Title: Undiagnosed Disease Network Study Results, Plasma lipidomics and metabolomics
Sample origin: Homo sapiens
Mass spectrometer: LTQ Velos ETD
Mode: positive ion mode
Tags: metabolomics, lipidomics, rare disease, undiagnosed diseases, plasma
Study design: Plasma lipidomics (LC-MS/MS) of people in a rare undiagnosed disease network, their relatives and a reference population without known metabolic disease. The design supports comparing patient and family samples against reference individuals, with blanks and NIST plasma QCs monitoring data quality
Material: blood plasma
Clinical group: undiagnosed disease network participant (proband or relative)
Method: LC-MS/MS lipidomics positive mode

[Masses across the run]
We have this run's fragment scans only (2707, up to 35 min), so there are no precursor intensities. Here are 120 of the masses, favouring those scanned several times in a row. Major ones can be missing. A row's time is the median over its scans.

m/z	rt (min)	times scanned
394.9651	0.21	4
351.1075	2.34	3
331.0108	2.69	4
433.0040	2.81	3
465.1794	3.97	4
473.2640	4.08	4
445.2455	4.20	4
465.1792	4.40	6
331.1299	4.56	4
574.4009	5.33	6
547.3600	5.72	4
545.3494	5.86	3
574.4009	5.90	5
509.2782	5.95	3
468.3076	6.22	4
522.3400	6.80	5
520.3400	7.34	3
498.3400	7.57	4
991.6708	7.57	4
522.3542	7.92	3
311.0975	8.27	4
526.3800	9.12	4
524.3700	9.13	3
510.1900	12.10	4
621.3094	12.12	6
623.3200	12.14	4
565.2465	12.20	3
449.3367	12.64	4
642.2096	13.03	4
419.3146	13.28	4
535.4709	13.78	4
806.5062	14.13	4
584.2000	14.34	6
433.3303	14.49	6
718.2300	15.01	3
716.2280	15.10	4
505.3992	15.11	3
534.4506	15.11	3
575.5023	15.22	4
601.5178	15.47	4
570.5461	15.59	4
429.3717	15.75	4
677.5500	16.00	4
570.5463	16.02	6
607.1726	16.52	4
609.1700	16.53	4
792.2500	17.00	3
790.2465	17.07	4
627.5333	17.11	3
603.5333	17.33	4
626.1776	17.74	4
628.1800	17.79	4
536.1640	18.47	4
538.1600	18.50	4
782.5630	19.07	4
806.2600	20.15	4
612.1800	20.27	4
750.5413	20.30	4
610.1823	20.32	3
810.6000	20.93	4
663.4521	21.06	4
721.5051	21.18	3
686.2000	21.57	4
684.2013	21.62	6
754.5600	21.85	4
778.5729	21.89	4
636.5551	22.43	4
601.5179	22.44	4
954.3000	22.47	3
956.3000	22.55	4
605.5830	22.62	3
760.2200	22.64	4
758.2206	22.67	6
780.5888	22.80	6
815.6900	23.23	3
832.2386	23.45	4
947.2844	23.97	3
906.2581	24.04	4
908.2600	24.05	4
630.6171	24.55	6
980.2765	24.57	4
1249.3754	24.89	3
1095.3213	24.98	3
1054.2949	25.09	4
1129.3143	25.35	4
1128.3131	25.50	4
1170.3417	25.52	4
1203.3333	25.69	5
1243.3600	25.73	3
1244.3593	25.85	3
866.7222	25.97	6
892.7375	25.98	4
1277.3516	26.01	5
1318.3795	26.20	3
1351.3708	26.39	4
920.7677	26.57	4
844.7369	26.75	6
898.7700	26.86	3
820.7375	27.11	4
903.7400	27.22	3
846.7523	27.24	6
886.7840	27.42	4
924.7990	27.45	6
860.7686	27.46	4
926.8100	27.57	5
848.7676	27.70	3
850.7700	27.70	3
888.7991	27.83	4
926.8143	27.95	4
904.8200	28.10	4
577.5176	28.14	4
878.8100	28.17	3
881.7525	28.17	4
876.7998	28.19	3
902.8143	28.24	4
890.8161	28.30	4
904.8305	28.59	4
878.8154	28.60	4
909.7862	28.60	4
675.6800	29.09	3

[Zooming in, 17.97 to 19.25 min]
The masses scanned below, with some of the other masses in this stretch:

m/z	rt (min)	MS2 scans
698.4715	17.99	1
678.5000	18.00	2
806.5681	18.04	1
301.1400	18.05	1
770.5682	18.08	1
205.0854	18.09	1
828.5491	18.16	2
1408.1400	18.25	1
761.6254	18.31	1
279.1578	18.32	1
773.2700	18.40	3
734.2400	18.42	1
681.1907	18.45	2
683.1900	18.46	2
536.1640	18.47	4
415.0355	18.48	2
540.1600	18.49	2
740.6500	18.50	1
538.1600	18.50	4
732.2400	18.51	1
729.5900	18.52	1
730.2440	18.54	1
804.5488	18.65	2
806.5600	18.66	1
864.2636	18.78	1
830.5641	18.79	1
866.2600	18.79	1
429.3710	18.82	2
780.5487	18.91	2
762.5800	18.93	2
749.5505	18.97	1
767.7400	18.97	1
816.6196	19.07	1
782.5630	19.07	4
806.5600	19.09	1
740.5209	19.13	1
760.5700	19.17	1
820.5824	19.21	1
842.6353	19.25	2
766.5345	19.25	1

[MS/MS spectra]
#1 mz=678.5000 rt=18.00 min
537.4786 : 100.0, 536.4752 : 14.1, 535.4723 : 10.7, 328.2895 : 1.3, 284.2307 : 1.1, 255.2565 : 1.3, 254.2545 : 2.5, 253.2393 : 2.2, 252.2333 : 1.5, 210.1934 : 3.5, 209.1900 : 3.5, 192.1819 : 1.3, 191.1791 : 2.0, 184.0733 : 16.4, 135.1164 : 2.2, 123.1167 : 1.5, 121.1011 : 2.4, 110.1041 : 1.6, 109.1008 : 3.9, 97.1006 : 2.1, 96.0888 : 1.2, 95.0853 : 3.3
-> Likely inorganic or metal-containing ion. A better scan would help confirm this.

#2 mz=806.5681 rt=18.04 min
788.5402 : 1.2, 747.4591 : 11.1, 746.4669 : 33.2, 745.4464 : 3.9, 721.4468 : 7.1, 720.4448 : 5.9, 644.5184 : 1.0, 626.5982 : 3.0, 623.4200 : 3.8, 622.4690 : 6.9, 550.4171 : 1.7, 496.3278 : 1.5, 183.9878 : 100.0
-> Ion formula probably C46H81NO8P+.

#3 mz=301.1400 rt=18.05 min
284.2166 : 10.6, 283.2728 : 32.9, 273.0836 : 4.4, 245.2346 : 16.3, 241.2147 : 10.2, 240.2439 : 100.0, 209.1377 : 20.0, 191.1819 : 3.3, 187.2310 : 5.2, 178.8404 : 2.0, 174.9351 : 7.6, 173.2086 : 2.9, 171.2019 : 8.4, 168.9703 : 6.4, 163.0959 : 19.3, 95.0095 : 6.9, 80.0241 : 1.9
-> Composition C16H22NaO4+; not identified further. This ion alone may not settle the call. Some main peaks are unassigned, so the spectrum may be mixed.

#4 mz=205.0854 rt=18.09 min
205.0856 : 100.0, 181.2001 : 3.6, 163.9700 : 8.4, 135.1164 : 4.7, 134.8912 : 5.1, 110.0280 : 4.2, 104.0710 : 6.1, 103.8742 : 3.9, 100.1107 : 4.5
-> Ion formula probably C12H13O3+. A better scan would help confirm this.

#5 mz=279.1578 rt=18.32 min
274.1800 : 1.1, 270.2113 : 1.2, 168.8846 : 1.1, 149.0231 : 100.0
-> Ion formula probably C16H23O4+. Likely class: Benzene and substituted derivatives.
Assigned peaks: 149.0231 C8H5O3+
Structure candidates for C16H22O4 [M+H]+, most likely first: Dibutyl phthalate, CCCCOC(=O)c1ccccc1C(=O)OCCCC: 0.11 | none of these: 0.89

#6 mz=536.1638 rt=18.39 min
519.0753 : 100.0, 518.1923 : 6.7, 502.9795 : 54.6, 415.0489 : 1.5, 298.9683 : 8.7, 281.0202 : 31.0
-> Likely siloxane background ion. A better scan would help confirm this.

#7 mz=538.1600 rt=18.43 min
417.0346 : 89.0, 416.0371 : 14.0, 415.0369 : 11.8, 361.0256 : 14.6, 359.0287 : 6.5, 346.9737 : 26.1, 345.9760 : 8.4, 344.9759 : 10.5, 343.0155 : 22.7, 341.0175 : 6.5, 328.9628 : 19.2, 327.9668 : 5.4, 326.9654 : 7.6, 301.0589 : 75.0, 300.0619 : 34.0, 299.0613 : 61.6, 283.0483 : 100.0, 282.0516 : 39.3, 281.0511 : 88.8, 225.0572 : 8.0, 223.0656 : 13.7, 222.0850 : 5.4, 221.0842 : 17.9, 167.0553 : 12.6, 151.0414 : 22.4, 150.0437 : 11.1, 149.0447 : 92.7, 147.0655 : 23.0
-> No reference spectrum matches. Formula: undetermined. By mass alone: 149.0447 C5H9O5+, 147.0655 C6H11O4+.

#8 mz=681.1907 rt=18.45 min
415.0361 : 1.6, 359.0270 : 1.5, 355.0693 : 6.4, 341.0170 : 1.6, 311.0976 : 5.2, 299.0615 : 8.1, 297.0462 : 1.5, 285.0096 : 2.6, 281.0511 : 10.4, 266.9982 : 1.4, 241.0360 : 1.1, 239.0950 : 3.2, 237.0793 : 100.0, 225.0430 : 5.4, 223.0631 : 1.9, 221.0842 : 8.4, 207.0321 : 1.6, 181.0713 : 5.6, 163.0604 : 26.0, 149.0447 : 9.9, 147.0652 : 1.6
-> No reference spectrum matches. Formula: undetermined. By mass alone: 163.0604 C6H11O5+, 149.0447 C5H9O5+. Commonly read as 163.0604 (hexose oxonium), though other structures fit.

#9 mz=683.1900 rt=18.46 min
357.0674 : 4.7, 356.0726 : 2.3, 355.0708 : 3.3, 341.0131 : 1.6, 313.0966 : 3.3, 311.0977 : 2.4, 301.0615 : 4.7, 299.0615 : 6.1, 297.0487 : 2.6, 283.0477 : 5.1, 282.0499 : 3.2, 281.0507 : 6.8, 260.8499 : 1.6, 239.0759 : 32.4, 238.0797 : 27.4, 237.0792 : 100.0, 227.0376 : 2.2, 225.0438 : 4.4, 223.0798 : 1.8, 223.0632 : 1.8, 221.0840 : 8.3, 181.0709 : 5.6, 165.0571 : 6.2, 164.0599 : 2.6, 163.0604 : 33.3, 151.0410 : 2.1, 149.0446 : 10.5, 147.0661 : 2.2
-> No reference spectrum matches. Formula: undetermined. By mass alone: 163.0604 C6H11O5+, 149.0446 C5H9O5+. Commonly read as 163.0604 (hexose oxonium), though other structures fit.

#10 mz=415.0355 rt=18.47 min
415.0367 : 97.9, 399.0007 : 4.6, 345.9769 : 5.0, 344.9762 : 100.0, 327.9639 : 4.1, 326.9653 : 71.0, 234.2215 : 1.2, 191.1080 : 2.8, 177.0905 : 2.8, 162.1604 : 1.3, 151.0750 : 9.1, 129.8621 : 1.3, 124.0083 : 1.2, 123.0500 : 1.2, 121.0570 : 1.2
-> Likely inorganic or metal-containing ion.

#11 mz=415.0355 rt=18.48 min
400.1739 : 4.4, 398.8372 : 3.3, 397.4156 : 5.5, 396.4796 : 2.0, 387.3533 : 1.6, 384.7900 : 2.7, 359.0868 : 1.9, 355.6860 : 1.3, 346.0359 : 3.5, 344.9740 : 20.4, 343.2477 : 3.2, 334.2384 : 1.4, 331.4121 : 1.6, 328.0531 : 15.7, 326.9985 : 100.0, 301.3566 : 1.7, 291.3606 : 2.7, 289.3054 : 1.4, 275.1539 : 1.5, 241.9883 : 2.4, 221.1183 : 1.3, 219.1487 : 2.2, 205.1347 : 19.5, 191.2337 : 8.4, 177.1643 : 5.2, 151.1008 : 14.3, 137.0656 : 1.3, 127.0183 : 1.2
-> Likely inorganic or metal-containing ion. A better scan would help confirm this.

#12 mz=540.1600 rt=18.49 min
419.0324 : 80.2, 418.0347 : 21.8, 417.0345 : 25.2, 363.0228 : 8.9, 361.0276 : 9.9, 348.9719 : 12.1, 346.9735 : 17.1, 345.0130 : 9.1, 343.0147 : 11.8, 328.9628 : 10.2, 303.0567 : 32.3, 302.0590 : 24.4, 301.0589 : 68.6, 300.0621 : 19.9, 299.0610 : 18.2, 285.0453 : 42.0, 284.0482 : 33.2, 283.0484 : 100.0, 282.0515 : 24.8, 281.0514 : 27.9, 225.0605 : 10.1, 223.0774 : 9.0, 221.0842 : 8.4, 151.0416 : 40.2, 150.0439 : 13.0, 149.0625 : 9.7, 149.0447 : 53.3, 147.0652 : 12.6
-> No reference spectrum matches. Formula: undetermined. By mass alone: 149.0447 C5H9O5+, 147.0652 C6H11O4+.

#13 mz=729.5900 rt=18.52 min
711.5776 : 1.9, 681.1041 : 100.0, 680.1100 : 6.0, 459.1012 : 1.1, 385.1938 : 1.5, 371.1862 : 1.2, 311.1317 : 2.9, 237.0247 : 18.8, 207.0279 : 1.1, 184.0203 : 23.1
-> Composition C41H82N2O6P+; not identified further. A better scan would help confirm this. Some main peaks are unassigned, so the spectrum may be mixed.

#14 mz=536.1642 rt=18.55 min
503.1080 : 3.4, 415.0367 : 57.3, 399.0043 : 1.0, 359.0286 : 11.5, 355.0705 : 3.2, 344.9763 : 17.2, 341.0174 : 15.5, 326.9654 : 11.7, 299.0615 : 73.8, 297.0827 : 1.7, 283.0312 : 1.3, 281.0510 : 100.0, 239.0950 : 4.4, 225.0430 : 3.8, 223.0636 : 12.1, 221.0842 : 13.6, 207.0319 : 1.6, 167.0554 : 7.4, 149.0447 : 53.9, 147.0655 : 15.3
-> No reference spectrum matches. Formula: undetermined. By mass alone: 149.0447 C5H9O5+, 147.0655 C6H11O4+.

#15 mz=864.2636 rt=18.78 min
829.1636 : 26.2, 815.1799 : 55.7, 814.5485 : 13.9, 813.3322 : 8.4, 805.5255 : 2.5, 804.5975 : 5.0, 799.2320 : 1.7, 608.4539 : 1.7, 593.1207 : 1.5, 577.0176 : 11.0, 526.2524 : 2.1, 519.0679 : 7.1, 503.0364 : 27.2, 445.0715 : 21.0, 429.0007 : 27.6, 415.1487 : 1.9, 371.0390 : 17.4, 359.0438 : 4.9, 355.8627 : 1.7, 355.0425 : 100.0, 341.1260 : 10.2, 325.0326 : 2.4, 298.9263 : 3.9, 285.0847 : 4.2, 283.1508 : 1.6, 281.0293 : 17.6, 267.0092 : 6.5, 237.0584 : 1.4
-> Likely siloxane background ion. A better scan would help confirm this.

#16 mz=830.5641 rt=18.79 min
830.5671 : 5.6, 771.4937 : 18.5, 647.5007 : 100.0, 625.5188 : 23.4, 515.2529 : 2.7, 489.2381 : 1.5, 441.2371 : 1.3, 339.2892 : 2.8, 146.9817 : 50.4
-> C46H82NNaO8P+; most likely C46H82NO8P as [M+Na]+. No structure assigned. Likely class: Glycerophospholipids.
Assigned peaks: 830.5671 C46H82NNaO8P+ precursor | 771.4937 C43H73NaO8P+ loss of C3H9N | 625.5188 C41H69O4+ | 146.9817 C2H5NaO4P+

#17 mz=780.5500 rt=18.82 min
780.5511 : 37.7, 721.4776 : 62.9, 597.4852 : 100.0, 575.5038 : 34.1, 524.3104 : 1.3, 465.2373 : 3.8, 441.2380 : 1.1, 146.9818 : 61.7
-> C42H80NNaO8P+; most likely C42H80NO8P as [M+Na]+. No structure assigned. Likely class: Glycerophospholipids.
Assigned peaks: 780.5511 C42H80NNaO8P+ precursor | 721.4776 C39H71NaO8P+ loss of C3H9N | 575.5038 C37H67O4+ | 146.9818 C2H5NaO4P+

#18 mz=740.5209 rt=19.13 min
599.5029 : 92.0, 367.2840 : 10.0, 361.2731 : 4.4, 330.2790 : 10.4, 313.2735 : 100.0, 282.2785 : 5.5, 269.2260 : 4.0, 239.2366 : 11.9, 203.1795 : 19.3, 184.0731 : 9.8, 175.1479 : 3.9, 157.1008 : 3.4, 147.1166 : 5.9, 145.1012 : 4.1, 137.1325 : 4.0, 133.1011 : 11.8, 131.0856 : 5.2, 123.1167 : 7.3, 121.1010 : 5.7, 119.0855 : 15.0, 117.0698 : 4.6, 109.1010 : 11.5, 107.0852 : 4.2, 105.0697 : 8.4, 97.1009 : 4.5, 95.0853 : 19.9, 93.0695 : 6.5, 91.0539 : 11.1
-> Composition C41H75NO8P+; not identified further. Likely class: Glycerophospholipids.
Assigned peaks: 599.5029 C39H67O4+ | 367.2840 C22H39O4+ | 361.2731 C23H37O3+ | 330.2790 C22H36NO+ | 313.2735 C19H37O3+ | 282.2785 C18H36NO+ | 239.2366 C16H31O+ | 203.1795 C15H23+ | 184.0731 C5H15NO4P+ | 147.1166 C11H15+ | 145.1012 C11H13+ | 133.1011 C10H13+ | 131.0856 C10H11+ | 123.1167 C9H15+ | 121.1010 C9H13+ | 119.0855 C9H11+ | 117.0698 C9H9+ | 109.1010 C8H13+ | 107.0852 C8H11+ | 105.0697 C8H9+ | 97.1009 C7H13+ | 95.0853 C7H11+ | 93.0695 C7H9+ | 91.0539 C7H7+

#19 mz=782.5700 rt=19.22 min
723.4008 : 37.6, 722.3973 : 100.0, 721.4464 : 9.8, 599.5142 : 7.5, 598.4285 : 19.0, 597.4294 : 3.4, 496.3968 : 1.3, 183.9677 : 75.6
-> Ion formula probably C44H81NO8P+. A better scan would help confirm this. Some main peaks are unassigned, so the spectrum may be mixed.

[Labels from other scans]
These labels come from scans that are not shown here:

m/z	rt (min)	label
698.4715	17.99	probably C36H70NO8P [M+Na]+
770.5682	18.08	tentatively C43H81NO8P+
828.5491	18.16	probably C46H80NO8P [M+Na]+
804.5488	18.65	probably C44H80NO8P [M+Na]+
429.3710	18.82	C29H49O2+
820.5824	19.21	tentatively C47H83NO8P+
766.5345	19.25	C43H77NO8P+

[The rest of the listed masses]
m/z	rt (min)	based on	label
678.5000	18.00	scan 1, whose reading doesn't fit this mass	unassigned
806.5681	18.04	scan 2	tentatively C46H81NO8P+
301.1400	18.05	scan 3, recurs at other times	probably C16H22NaO4+ (the spectrum may be mixed) (perhaps background, or a peak's tail)
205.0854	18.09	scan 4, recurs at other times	tentatively C12H13O3+ (perhaps background, or a peak's tail)
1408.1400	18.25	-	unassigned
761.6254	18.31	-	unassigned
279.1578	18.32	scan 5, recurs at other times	tentatively C16H23O4+ (perhaps background, or a peak's tail)
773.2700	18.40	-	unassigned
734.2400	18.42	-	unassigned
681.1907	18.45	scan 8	unassigned
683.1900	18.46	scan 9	unassigned
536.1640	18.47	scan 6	probably a siloxane background ion
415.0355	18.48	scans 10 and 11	probably an inorganic or metal-containing ion
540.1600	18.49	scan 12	unassigned
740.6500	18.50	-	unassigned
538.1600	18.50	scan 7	unassigned
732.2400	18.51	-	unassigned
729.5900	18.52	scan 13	probably C41H82N2O6P+ (the spectrum may be mixed)
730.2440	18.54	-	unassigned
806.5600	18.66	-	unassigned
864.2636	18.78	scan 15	probably a siloxane background ion
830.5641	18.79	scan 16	probably C46H82NO8P [M+Na]+
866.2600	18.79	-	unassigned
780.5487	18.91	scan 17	probably C42H80NO8P [M+Na]+
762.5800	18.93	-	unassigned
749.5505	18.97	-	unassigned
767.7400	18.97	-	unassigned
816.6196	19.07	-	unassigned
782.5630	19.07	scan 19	tentatively C44H81NO8P+ (the spectrum may be mixed)
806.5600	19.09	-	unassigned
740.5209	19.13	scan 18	C41H75NO8P+
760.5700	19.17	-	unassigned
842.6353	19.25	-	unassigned